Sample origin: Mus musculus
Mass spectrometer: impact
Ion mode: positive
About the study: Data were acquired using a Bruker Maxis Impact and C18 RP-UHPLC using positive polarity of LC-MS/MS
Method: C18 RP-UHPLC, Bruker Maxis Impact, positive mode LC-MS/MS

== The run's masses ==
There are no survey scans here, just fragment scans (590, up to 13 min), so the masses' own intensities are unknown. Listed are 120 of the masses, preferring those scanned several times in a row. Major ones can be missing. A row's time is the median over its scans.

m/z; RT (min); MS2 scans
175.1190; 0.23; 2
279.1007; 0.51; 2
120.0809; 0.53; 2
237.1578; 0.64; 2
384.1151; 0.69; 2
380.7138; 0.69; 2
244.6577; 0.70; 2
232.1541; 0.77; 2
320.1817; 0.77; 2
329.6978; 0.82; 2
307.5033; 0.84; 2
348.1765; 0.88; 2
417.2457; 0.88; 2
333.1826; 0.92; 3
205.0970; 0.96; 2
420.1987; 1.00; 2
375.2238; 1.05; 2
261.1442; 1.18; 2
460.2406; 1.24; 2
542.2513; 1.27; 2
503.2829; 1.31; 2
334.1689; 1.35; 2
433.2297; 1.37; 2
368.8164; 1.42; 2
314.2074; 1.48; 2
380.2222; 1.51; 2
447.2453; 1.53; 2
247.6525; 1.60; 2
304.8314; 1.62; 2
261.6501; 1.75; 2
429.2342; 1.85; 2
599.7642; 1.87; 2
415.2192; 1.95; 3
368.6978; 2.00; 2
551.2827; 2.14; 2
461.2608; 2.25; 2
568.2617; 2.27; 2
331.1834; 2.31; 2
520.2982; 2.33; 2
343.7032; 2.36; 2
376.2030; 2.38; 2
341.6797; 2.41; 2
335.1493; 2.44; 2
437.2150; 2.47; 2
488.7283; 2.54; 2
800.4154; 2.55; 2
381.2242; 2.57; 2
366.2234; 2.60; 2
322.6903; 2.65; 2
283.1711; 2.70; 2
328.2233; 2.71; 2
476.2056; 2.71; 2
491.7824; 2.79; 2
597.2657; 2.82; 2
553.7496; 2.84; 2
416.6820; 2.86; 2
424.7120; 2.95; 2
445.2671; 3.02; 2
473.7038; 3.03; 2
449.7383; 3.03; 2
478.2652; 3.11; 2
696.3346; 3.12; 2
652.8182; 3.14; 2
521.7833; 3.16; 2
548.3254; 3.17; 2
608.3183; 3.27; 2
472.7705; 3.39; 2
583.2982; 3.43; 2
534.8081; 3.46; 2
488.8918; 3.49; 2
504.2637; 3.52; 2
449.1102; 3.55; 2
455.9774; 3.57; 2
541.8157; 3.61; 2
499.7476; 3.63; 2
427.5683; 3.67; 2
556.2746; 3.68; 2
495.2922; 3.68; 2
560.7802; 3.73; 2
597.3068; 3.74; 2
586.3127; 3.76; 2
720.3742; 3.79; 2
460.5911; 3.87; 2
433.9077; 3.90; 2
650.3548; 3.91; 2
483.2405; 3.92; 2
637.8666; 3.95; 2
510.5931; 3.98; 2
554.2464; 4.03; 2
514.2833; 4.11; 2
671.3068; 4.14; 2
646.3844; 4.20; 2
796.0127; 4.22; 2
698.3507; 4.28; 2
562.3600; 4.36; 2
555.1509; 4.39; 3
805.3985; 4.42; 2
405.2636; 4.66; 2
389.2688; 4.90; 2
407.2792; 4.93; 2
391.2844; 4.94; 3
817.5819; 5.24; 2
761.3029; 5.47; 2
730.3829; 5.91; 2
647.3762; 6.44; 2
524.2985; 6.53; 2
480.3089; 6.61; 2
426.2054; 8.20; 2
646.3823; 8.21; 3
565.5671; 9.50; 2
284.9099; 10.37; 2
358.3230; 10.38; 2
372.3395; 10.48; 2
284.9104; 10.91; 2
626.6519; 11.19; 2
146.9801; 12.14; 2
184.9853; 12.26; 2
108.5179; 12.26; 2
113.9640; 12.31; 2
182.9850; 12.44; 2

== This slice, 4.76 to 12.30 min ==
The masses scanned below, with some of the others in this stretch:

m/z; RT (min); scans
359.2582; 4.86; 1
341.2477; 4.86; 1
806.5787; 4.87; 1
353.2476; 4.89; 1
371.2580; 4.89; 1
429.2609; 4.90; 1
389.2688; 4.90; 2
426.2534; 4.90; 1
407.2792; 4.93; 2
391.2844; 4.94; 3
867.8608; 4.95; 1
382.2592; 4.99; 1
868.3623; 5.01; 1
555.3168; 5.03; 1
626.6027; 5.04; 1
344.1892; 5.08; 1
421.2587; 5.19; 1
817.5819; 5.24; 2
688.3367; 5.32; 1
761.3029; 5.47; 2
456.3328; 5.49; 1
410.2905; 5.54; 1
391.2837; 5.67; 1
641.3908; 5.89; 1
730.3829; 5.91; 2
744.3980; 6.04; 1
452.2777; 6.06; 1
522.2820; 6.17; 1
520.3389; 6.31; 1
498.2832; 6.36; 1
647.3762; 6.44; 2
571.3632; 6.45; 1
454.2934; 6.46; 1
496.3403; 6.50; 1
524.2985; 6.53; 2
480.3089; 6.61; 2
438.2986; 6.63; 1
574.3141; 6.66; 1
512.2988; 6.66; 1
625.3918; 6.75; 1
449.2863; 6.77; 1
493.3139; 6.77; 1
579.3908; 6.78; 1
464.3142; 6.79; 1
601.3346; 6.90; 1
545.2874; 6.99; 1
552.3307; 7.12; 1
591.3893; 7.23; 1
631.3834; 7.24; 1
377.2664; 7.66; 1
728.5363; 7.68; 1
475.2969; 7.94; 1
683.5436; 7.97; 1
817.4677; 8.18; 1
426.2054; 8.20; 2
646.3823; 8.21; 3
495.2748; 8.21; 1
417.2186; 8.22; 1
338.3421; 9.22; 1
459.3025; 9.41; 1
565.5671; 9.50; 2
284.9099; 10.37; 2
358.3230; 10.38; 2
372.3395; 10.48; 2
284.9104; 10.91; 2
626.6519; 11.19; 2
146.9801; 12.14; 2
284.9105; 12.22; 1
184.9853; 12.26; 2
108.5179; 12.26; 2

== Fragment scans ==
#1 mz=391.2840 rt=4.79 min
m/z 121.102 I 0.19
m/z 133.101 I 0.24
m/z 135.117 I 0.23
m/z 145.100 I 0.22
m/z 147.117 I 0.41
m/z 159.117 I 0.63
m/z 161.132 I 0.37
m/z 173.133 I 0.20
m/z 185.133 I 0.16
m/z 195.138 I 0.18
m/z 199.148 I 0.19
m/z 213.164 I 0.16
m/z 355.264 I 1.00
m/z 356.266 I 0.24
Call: C24H39O4+; most likely C24H38O4 as [M+H]+. No structure assigned. Estimated probability 0.81.
Possible structures (probability):
CC(CCC(=O)O)C1CCC2C3CC(=O)C4CC(O)CCC4(C)C3CCC12C as [M+H]+ (0.16)
3beta,7beta-Dihydroxychol-5-en-24-oic Acid, CC(CCC(=O)O)C1CCC2C3C(O)C=C4CC(O)CCC4(C)C3CCC12C as [M+H]+ (0.06)
Muricholic acid, CC(CCC(=O)O)C1CCC2C3C(O)C(O)C4CC(O)CCC4(C)C3CCC12C as [M+H-H2O]+ (0.04)
12alpha-hydroxy-3-oxo-5beta-cholan-24-oate, CC(CCC(=O)O)C1CCC2C3CCC4CC(=O)CCC4(C)C3CC(O)C12C as [M+H]+ (0.04)
something else (0.70)
Assigned peaks:
121.102: C9H13+
133.101: C10H13+
135.117: C10H15+
145.100: C11H13+
159.117: C12H15+
161.132: C12H17+
173.133: C13H17+
185.133: C14H17+
195.138: C12H19O2+
199.148: C15H19+
213.164: C16H21+
355.264: C24H35O2+ (2 H2O lost)

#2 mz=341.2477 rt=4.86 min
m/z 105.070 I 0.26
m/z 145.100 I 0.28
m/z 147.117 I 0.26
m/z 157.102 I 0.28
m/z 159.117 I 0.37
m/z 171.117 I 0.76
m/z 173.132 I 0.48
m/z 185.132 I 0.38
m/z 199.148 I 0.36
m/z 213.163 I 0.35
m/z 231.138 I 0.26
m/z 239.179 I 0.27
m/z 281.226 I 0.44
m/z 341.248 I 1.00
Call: C23H33O2+; most likely C23H36O4 as [M+H-2H2O]+. No structure assigned. Estimated probability 0.84.
Possible structures for C23H36O4 [M+H-2H2O]+ (probability):
CC(CC(=O)O)C1CCC2C3C=CC4CC(O)CCC4(C)C3CC(O)C12C (0.08)
CC(CC(=O)O)C1C=CC2C3C(O)CC4CC(O)CCC4(C)C3CCC12C (in silico) (0.03)
something else (0.89)
Assigned peaks:
105.070: C8H9+
145.100: C11H13+
157.102: C12H13+
159.117: C12H15+
171.117: C13H15+
173.132: C13H17+
185.132: C14H17+
199.148: C15H19+
231.138: C15H19O2+
239.179: C18H23+
281.226: C21H29+ (C2H4O2 lost)
341.248: C23H33O2+ (precursor)

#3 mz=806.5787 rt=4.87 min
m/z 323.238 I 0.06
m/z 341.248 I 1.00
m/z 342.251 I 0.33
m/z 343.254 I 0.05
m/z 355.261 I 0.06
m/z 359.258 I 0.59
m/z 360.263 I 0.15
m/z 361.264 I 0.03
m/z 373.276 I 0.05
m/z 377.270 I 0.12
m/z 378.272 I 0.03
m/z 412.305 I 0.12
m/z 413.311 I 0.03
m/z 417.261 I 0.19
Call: Tentatively Norcholic acid, CC(CC(=O)O)C1CCC2C3C(O)CC4CC(O)CCC4(C)C3CC(O)C12C or a related isomer (C23H38O5, [2M+NH4]+). Another ion of the same compound would help confirm this. Estimated probability 0.68.
Assigned peaks:
341.248: C23H33O2+
359.258: C23H35O3+
377.270: C23H37O4+
412.305: C23H42NO5+

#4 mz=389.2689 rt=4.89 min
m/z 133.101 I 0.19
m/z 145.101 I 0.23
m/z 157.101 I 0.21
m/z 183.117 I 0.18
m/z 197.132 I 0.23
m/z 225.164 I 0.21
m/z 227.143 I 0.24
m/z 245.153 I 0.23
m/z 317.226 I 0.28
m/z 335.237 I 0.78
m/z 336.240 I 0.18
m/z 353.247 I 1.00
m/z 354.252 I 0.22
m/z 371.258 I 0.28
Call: Likely 7-Ketodeoxycholic acid, CC(CCC(=O)O)C1CCC2C3C(=O)CC4CC(O)CCC4(C)C3CC(O)C12C (C24H38O5, [M+H-H2O]+). Estimated probability 0.74. Likely class: Steroids and steroid derivatives.
Possible structures (probability):
7-Ketodeoxycholic acid, CC(CCC(=O)O)C1CCC2C3C(=O)CC4CC(O)CCC4(C)C3CC(O)C12C as [M+H-H2O]+ (0.74)
9(11),(5beta)-Cholenic acid-3alpha-ol-12-one, CC(CCC(=O)O)C1CCC2C3CCC4CC(O)CCC4(C)C3=CC(=O)C12C as [M+H]+ (0.04)
something else (0.22)
Assigned peaks:
133.101: C10H13+
145.101: C11H13+
157.101: C12H13+
183.117: C14H15+
197.132: C15H17+
225.164: C17H21+
227.143: C16H19O+
245.153: C16H21O2+
317.226: C24H29+
335.237: C24H31O+ (3 H2O lost)
353.247: C24H33O2+ (2 H2O lost)
371.258: C24H35O3+ (H2O lost)

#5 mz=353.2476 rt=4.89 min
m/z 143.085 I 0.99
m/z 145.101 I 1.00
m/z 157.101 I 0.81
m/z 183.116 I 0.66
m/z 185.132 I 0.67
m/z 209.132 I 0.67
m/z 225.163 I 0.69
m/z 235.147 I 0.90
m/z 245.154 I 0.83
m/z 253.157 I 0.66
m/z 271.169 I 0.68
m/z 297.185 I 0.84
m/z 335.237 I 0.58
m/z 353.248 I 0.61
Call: The ion is C24H33O2+. Possibly formed in the source. Estimated probability 1.00.
Assigned peaks:
143.085: C11H11+
145.101: C11H13+
157.101: C12H13+
183.116: C14H15+
185.132: C14H17+
209.132: C16H17+
225.163: C17H21+
235.147: C18H19+
245.154: C16H21O2+
253.157: C18H21O+
271.169: C18H23O2+ (C6H10 lost)
297.185: C20H25O2+ (C4H8 lost)
335.237: C24H31O+ (H2O lost)
353.248: C24H33O2+ (precursor)

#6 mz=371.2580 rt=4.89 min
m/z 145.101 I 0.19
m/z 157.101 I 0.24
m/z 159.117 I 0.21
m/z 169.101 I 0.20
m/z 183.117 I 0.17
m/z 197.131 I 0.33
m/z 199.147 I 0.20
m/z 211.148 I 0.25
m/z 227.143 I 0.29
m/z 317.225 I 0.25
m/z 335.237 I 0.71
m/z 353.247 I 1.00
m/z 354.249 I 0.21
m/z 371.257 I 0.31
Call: Comes out with scan 4, and the two masses fit one molecule, C24H38O5, as [M+H-H2O]+ there and [M+H-2H2O]+ here. The ion is then C24H35O3+.
Assigned peaks:
145.101: C11H13+
157.101: C12H13+
159.117: C12H15+
169.101: C13H13+
183.117: C14H15+
197.131: C15H17+
199.147: C15H19+
211.148: C16H19+
227.143: C16H19O+
317.225: C24H29+ (3 H2O lost)
335.237: C24H31O+ (2 H2O lost)
353.247: C24H33O2+ (H2O lost)
371.257: C24H35O3+ (precursor)

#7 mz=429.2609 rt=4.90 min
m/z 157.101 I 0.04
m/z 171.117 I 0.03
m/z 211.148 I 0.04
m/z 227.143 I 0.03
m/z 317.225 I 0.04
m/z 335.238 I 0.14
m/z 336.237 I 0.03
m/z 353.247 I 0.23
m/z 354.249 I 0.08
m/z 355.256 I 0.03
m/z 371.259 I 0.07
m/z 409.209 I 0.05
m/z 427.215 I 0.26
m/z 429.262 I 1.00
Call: Elutes with scan 4, and together they fit one molecule, C24H38O5, as [M+H-H2O]+ there and [M+Na]+ here. The ion is then C24H38NaO5+.
Assigned peaks:
157.101: C12H13+
171.117: C13H15+
211.148: C16H19+
227.143: C16H19O+
335.238: C24H31O+
353.247: C24H33O2+
371.259: C24H35O3+
429.262: C24H38NaO5+ (precursor)

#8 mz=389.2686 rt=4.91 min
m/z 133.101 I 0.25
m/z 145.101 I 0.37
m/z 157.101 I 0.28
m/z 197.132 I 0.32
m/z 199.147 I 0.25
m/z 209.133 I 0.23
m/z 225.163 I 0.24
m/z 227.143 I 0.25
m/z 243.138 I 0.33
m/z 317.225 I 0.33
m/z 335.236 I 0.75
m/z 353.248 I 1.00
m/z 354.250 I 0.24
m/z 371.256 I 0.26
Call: The ion is C24H37O4+. Estimated probability 1.00.
Assigned peaks:
133.101: C10H13+
145.101: C11H13+
157.101: C12H13+
197.132: C15H17+
209.133: C16H17+
225.163: C17H21+
227.143: C16H19O+
243.138: C16H19O2+
317.225: C24H29+
335.236: C24H31O+ (3 H2O lost)
353.248: C24H33O2+ (2 H2O lost)
371.256: C24H35O3+ (H2O lost)

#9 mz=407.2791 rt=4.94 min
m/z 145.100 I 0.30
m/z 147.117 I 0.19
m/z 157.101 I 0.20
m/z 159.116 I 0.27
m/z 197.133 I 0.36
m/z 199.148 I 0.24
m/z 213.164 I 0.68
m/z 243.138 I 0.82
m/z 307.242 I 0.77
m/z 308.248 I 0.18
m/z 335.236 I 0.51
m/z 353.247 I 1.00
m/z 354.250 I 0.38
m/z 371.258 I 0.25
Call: Appears at about the same time as scan 4, and together they fit one molecule, C24H38O5, as [M+H-H2O]+ there and [M+H]+ here. From this scan alone: [M+H]+ of 3-alpha-7-beta-12-keto (C24H38O5); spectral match. CC(CCC(=O)O)C1CCC2C3C(O)CC4CC(O)CCC4(C)C3CC(=O)C12C.
Assigned peaks:
157.101: C12H13+
197.133: C15H17+
199.148: C15H19+
213.164: C16H21+
307.242: C23H31+
335.236: C24H31O+
353.247: C24H33O2+ (3 H2O lost)
371.258: C24H35O3+ (2 H2O lost)

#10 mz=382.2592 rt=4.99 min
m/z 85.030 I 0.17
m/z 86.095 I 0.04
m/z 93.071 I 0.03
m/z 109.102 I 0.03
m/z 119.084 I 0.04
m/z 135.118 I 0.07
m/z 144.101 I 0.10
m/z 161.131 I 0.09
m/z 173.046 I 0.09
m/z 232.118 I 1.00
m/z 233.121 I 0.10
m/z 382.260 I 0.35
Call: A weak lead: CAR 14:3;O, C21H35NO5, [M+H]+. A better scan would help confirm this. Estimated probability 0.54.
Assigned peaks:
232.118: C10H18NO5+
382.260: C21H36NO5+ (precursor)

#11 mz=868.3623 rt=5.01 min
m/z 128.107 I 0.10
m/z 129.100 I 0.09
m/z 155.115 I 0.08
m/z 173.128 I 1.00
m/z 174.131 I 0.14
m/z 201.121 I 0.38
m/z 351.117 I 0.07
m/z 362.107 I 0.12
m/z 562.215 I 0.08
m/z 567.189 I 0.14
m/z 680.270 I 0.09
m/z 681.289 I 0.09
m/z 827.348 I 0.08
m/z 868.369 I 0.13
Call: Small ions: 173.128 C8H17N2O2+, 128.107 C7H14NO+. Formula: undetermined. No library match.

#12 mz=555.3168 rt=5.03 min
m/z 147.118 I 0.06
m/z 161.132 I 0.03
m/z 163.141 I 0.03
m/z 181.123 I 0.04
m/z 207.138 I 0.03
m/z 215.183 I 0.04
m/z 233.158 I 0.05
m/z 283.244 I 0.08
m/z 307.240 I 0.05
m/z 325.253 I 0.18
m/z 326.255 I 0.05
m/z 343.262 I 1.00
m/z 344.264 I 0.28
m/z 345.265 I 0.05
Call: [M+H]+ of C29H46O10; probably CC(CC(=O)O)C1CCC2C3C(O)CC4CC(OC5OC(C(=O)O)C(O)C(O)C5O)CCC4(C)C3CCC12C or a near isomer. Another ion of the same compound would help confirm this. Estimated probability 0.70.
Assigned peaks:
181.123: C11H17O2+
325.253: C23H33O+
343.262: C23H35O2+

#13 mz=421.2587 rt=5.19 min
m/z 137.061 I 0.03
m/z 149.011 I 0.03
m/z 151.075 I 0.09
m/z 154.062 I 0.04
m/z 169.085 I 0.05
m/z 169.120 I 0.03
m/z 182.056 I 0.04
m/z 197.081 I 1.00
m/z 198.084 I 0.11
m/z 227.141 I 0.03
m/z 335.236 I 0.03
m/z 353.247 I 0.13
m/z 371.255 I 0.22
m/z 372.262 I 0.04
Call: Tentative composition C24H37O6+. A better scan would help confirm this. Estimated probability 0.84.
Assigned peaks:
151.075: C9H11O2+
169.085: C9H13O3+
197.081: C10H13O4+

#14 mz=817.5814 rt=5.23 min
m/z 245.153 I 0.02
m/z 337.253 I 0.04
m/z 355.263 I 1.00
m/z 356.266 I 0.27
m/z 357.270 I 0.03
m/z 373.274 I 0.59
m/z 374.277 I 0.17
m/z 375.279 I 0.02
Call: The ion is C48H81O10+. Estimated probability 1.00. Likely class: Steroids and steroid derivatives.
Assigned peaks:
355.263: C24H35O2+
373.274: C24H37O3+

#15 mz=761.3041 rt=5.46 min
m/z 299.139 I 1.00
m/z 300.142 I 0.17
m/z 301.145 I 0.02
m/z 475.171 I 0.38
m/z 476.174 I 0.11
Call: Tentatively Bilirubin glucuronide, C=CC1=C(C)C(=Cc2[nH]c(Cc3[nH]c(C=C4NC(=O)C(C)=C4C=C)c(C)c3CCC(=O)O)c(CCC(=O)OC3OC(C(=O)O)C(O)C(O)C3O)c2C)NC1=O or a related isomer (C39H44N4O12, [M+H]+). Estimated probability 0.53.
Possible structures for C39H44N4O12 [M+H]+ (probability):
Bilirubin glucuronide, C=CC1=C(C)C(=Cc2[nH]c(Cc3[nH]c(C=C4NC(=O)C(C)=C4C=C)c(C)c3CCC(=O)O)c(CCC(=O)OC3OC(C(=O)O)C(O)C(O)C3O)c2C)NC1=O (0.23)
mono(glucosyluronic acid)bilirubin, C=CC1=C(C)C(=Cc2[nH]c(Cc3[nH]c(C=C4NC(=O)C(C)=C4C=C)c(C)c3CCC(=O)OC3OC(C(=O)O)C(O)C(O)C3O)c(CCC(=O)O)c2C)NC1=O (0.21)
C=CC1=C(C)C(=Cc2[nH]c(Cc3[nH]c(C=C4NC(=O)C(C)=C4C=C)c(C)c3CCC(=O)O)c(CCC(=O)OC3C(O)C(O)OC(C(=O)O)C3O)c2C)NC1=O (0.03)
C=CC1=C(C)C(=Cc2[nH]c(Cc3[nH]c(C=C4NC(=O)C(C)=C4C=C)c(C)c3CCC(=O)O)c(CCC(=O)OC3C(O)OC(C(=O)O)C(O)C3O)c2C)NC1=O (0.03)
something else (0.50)
Assigned peaks:
299.139: C17H19N2O3+
475.171: C23H27N2O9+

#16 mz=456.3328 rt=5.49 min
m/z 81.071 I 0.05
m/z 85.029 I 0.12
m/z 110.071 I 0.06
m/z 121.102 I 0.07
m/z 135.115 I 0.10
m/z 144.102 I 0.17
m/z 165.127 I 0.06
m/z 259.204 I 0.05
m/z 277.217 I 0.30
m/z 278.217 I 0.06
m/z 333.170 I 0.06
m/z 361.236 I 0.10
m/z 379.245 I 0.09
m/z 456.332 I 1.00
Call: Lipid: CAR 18:2;O2 (C25H45NO6, [M+H]+).
Assigned peaks:
85.029: C4H5O2+
121.102: C9H13+
144.102: C7H14NO2+
165.127: C11H17O+
277.217: C18H29O2+
361.236: C22H33O4+
456.332: C25H46NO6+ (precursor)

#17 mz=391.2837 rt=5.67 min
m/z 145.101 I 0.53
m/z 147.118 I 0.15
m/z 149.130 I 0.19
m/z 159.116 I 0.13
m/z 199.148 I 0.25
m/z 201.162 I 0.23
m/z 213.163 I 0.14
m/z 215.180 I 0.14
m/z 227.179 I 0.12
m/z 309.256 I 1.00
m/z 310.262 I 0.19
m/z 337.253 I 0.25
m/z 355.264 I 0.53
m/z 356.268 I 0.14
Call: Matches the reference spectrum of 12-Ketolithocholic acid. Formula C24H38O4, ion [M+H]+, structure CC(CCC(=O)O)C1CCC2C3CCC4CC(O)CCC4(C)C3CC(=O)C12C.
Assigned peaks:
145.101: C11H13+
159.116: C12H15+
199.148: C15H19+
213.163: C16H21+
215.180: C16H23+
227.179: C17H23+
309.256: C23H33+
337.253: C24H33O+ (3 H2O lost)
355.264: C24H35O2+ (2 H2O lost)

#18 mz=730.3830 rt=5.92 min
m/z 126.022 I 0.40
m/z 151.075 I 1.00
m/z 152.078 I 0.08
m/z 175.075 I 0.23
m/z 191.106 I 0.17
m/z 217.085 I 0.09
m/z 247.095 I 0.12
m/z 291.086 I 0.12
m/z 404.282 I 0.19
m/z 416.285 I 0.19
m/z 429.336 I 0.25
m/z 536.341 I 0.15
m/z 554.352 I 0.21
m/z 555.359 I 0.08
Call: C36H60NO12S+; most likely C36H59NO12S as [M+H]+. No structure assigned. Estimated probability 0.72.
Possible structures for C36H59NO12S [M+H]+ (probability):
Cc1c(OC2OC(C(=O)O)C(O)C(O)C2O)cc2c(c1C)OC(C)(CCCC(C)CCCC(C)CCCC(C)C(=O)NCCS(=O)(=O)O)CC2 (in silico) (0.17)
something else (0.83)
Assigned peaks:
126.022: C2H8NO3S+
151.075: C9H11O2+
175.075: C11H11O2+
191.106: C12H15O2+
291.086: C15H15O6+
404.282: C21H42NO4S+
429.336: C28H45O3+

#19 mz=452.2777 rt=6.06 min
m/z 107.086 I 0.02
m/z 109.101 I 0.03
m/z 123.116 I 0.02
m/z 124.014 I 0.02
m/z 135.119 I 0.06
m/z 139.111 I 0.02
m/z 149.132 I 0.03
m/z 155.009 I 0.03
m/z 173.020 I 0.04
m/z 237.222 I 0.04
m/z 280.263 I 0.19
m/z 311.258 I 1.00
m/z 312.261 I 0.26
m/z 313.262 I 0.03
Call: [M+H]+ of LPE 16:1, C21H42NO7P (rule-based lipid annotation). The chain is known only by its carbons and double bonds.
Assigned peaks:
237.222: C16H29O+
280.263: C18H34NO+
311.258: C19H35O3+

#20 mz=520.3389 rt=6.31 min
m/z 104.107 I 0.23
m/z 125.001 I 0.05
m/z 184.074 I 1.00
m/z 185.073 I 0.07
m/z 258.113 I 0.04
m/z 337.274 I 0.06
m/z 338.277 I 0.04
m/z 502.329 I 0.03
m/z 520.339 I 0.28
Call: [M+H]+ of LPC 18:2, C26H50NO7P (rule-based lipid annotation). Double-bond position and branching are not determined.
Assigned peaks:
104.107: C5H14NO+
125.001: C2H6O4P+
184.074: C5H15NO4P+
337.274: C21H37O3+
520.339: C26H51NO7P+ (precursor)

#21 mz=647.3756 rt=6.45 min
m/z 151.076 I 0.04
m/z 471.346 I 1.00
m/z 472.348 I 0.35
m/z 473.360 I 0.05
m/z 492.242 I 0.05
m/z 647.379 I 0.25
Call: C34H56NaO10+; most likely C34H56O10 as [M+Na]+. No structure assigned. Estimated probability 0.87.
Assigned peaks:
151.076: C9H11O2+
647.379: C34H56NaO10+ (precursor)

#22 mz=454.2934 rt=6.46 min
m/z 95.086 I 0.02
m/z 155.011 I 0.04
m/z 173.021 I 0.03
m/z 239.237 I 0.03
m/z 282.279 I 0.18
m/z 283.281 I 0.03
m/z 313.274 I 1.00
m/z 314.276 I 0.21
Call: lysophosphatidylethanolamine; LPE 16:0; C21H44NO7P; [M+H]+. The spectrum gives chain length, not branching or attachment site.
Assigned peaks:
155.011: C3H8O5P+
282.279: C18H36NO+
313.274: C19H37O3+

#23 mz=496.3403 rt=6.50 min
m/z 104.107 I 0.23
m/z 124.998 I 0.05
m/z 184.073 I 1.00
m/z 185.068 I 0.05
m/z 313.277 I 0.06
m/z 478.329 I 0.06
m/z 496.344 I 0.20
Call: Lipid: LPC 16:0 (C24H50NO7P, [M+H]+). Branching and the place of the chain on the backbone are not determined.
Assigned peaks:
104.107: C5H14NO+
184.073: C5H15NO4P+
478.329: C24H49NO6P+ (H2O lost)
496.344: C24H51NO7P+ (precursor)

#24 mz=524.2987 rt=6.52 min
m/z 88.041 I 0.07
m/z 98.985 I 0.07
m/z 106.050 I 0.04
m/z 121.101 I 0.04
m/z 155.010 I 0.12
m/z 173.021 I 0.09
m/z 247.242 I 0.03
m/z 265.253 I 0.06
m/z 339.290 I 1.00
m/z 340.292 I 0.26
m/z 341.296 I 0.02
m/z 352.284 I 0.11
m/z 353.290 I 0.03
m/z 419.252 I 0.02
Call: [M+H]+ of C24H46NO9P. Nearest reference: LPS 18:1; the fit is partial.
Assigned peaks:
98.985: H4O4P+
106.050: C3H8NO3+
121.101: C9H13+
155.010: C3H8O5P+
173.021: C3H10O6P+
265.253: C18H33O+
339.290: C21H39O3+
352.284: C21H38NO3+

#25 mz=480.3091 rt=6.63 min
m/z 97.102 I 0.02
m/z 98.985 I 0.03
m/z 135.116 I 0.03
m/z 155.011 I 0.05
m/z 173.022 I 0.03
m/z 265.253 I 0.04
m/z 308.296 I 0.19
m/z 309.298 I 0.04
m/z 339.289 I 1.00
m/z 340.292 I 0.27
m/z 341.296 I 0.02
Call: Level 3: LPE 18:1 | C23H46NO7P | [M+H]+.
Assigned peaks:
155.011: C3H8O5P+
308.296: C20H38NO+
339.289: C21H39O3+

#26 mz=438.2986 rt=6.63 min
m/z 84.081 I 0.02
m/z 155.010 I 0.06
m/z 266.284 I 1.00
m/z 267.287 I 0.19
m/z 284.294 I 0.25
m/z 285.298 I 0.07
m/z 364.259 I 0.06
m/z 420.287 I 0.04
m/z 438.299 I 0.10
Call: Lipid LPE O-16:1 (C21H44NO6P, [M+H]+), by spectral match.
Assigned peaks:
84.081: C5H10N+
155.010: C3H8O5P+
266.284: C18H36N+
284.294: C18H38NO+
364.259: C18H39NO4P+ (C3H6O2 lost)
420.287: C21H43NO5P+ (H2O lost)
438.299: C21H45NO6P+ (precursor)

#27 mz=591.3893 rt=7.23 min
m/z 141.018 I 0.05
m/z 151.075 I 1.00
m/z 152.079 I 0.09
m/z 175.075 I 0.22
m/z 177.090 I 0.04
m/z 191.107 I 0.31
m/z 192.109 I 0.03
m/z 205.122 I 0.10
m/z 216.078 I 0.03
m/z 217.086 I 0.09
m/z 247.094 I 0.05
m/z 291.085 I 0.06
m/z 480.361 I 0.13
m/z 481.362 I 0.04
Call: The ion is C34H55O8+. Estimated probability 0.95.
Assigned peaks:
141.018: C6H5O4+
151.075: C9H11O2+
175.075: C11H11O2+
191.107: C12H15O2+
205.122: C13H17O2+
217.086: C13H13O3+
291.085: C15H15O6+
480.361: C32H48O3+•

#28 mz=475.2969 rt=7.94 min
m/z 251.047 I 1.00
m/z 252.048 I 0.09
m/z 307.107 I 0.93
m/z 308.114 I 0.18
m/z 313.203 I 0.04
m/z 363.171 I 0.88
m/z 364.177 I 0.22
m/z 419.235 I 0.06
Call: C28H44O4P+; most likely C28H43O4P as [M+H]+. No structure assigned. Estimated probability 0.90.
Assigned peaks:
251.047: C12H12O4P+
363.171: C20H28O4P+
419.235: C24H36O4P+ (C4H8 lost)

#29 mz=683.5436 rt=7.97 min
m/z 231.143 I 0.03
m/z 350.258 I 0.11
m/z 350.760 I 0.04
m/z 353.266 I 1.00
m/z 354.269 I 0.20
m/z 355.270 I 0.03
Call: The ion is C38H76NaO8+. Estimated probability 0.99.
Assigned peaks:
353.266: C19H38NaO4+

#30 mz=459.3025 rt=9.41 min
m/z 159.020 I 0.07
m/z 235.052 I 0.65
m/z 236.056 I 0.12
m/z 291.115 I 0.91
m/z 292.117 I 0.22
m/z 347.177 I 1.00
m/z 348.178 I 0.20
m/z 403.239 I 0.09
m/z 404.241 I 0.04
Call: C28H44O3P+; most likely C28H43O3P as [M+H]+. No structure assigned. Estimated probability 0.91.
Possible structures for C28H43O3P [M+H]+ (probability):
bis(2,4-ditert-butylphenyl) hydrogen phosphite, CC(C)(C)c1ccc(OP(O)Oc2ccc(C(C)(C)C)cc2C(C)(C)C)c(C(C)(C)C)c1 (0.49)
bis(3,5-ditert-butylphenyl) hydrogen phosphite, CC(C)(C)c1cc(OP(O)Oc2cc(C(C)(C)C)cc(C(C)(C)C)c2)cc(C(C)(C)C)c1 (0.03)
bis(3,4-ditert-butylphenyl) hydrogen phosphite, CC(C)(C)c1ccc(OP(O)Oc2ccc(C(C)(C)C)c(C(C)(C)C)c2)cc1C(C)(C)C (0.03)
something else (0.45)
Assigned peaks:
159.020: C6H8O3P+
235.052: C12H12O3P+
291.115: C16H20O3P+
347.177: C20H28O3P+
403.239: C24H36O3P+ (C4H8 lost)

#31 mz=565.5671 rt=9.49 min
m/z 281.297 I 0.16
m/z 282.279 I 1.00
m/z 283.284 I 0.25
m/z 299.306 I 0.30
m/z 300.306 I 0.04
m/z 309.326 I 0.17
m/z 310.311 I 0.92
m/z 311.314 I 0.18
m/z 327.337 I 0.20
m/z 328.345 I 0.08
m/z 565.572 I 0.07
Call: [M+H]+ of C36H72N2O2; probably N-[2-(hexadecanoylamino)ethyl]octadecanamide, CCCCCCCCCCCCCCCCCC(=O)NCCNC(=O)CCCCCCCCCCCCCCC or a near isomer. Estimated probability 0.73.
Assigned peaks:
282.279: C18H36NO+
299.306: C18H39N2O+
309.326: C20H41N2+
310.311: C20H40NO+
327.337: C20H43N2O+
565.572: C36H73N2O2+ (precursor)

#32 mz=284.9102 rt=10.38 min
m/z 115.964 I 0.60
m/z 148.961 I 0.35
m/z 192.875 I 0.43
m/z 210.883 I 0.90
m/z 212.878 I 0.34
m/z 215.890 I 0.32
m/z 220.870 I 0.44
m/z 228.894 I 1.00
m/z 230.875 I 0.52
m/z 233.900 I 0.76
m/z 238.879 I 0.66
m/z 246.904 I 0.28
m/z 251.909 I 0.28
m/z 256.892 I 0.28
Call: Likely inorganic or metal-containing ion. Estimated probability 0.80.

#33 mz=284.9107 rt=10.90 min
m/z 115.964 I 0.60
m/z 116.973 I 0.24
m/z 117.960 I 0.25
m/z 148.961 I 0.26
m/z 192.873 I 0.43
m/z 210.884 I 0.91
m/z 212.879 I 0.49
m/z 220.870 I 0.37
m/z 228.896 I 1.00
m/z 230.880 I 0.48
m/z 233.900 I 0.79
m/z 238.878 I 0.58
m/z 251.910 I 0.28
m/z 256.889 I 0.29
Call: Likely inorganic or metal-containing ion. Estimated probability 0.80.

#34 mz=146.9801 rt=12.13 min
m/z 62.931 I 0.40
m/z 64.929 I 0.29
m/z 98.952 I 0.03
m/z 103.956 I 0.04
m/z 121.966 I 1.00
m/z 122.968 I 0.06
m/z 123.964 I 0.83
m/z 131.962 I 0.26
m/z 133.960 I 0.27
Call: Likely inorganic or metal-containing ion. Estimated probability 0.80.

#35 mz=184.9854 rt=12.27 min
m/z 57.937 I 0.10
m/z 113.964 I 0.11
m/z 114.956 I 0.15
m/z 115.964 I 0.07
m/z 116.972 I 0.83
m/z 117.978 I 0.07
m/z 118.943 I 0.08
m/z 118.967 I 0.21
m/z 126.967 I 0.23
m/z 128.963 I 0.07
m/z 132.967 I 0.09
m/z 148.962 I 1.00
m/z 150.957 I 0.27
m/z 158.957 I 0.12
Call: Likely inorganic or metal-containing ion. Estimated probability 0.80.

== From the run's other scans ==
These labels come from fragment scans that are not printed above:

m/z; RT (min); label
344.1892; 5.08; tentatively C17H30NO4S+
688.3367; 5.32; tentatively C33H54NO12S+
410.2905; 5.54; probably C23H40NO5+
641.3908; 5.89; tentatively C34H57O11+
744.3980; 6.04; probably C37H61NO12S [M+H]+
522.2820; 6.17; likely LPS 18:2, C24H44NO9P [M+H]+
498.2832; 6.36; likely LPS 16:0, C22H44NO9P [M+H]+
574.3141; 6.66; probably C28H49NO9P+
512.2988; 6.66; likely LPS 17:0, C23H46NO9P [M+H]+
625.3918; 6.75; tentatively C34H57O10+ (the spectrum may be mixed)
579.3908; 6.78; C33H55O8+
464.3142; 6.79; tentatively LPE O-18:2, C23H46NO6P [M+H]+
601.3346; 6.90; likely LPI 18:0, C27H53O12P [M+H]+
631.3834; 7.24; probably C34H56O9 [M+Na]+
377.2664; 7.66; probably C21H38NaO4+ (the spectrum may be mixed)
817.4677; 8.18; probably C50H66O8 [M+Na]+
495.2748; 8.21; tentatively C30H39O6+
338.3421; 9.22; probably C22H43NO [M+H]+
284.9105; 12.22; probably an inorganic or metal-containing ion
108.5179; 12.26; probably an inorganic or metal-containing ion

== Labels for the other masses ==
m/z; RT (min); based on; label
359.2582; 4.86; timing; probably [M+H-2H2O]+ of the molecule that gives 806.5787 (tentatively Norcholic acid or an isomer)
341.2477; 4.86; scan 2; probably C23H36O4 [M+H-2H2O]+
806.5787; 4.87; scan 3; tentatively Norcholic acid or an isomer, C23H38O5 [2M+NH4]+
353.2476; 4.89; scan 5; C24H33O2+
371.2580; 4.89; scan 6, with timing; probably [M+H-2H2O]+ of the molecule that gives 407.2792 (putatively 3-alpha-7-beta-12-keto)
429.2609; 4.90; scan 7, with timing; probably [M+Na]+ of the molecule that gives 407.2792 (putatively 3-alpha-7-beta-12-keto)
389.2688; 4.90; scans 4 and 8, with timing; likely 7-Ketodeoxycholic acid, C24H38O5 [M+H-H2O]+, though it may just be [M+H-H2O]+ of the molecule that gives 407.2792 (putatively 3-alpha-7-beta-12-keto)
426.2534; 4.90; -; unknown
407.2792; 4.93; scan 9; putatively 3-alpha-7-beta-12-keto, C24H38O5 [M+H]+
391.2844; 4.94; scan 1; probably C24H38O4 [M+H]+
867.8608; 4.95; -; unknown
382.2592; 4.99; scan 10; tentatively CAR 14:3;O, C21H35NO5 [M+H]+
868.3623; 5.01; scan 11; unknown
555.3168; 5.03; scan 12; likely CC(CC(=O)O)C1CCC2C3C(O)CC4CC(OC5OC(C(=O)O)C(O)C(O)C5O)CCC4(C)C3CCC12C or an isomer, C29H46O10 [M+H]+
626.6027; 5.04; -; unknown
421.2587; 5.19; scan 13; tentatively C24H37O6+
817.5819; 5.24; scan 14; C48H81O10+
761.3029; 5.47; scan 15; tentatively Bilirubin glucuronide or an isomer, C39H44N4O12 [M+H]+
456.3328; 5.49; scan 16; CAR 18:2;O2, C25H45NO6 [M+H]+
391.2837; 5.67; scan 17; putatively 12-Ketolithocholic acid, C24H38O4 [M+H]+
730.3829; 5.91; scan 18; probably C36H59NO12S [M+H]+
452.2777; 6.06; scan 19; LPE 16:1, C21H42NO7P [M+H]+
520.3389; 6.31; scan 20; LPC 18:2, C26H50NO7P [M+H]+
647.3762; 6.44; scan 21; probably C34H56O10 [M+Na]+
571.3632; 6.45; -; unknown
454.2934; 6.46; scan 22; LPE 16:0, C21H44NO7P [M+H]+
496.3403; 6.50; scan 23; LPC 16:0, C24H50NO7P [M+H]+
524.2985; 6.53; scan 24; tentatively LPS 18:1 or an isomer, C24H46NO9P [M+H]+
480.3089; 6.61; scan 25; LPE 18:1, C23H46NO7P [M+H]+
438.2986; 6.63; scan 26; putatively LPE O-16:1, C21H44NO6P [M+H]+
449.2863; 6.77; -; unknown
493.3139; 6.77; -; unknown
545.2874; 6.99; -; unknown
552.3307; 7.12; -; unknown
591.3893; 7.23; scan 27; C34H55O8+
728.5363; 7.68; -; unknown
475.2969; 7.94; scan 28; probably C28H43O4P [M+H]+
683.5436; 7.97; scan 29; C38H76NaO8+
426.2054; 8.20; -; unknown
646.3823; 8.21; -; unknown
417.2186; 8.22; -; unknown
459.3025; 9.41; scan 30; probably C28H43O3P [M+H]+
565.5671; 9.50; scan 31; likely N-[2-(hexadecanoylamino)ethyl]octadecanamide or an isomer, C36H72N2O2 [M+H]+, usually a lab contaminant
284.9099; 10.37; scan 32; probably an inorganic or metal-containing ion
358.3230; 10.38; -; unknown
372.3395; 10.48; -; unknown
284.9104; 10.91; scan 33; probably an inorganic or metal-containing ion
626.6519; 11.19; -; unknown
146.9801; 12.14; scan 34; probably an inorganic or metal-containing ion
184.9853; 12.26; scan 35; probably an inorganic or metal-containing ion

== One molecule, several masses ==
- At 4.87 min, 2 masses probably come from one molecule, tentatively Norcholic acid or an isomer (C23H38O5): 806.5787 [2M+NH4]+ and 359.2582 [M+H-2H2O]+.
- At 4.93 min, 3 masses probably come from one molecule, putatively 3-alpha-7-beta-12-keto (C24H38O5): 407.2792 [M+H]+, 429.2609 [M+Na]+ and 371.2580 [M+H-2H2O]+.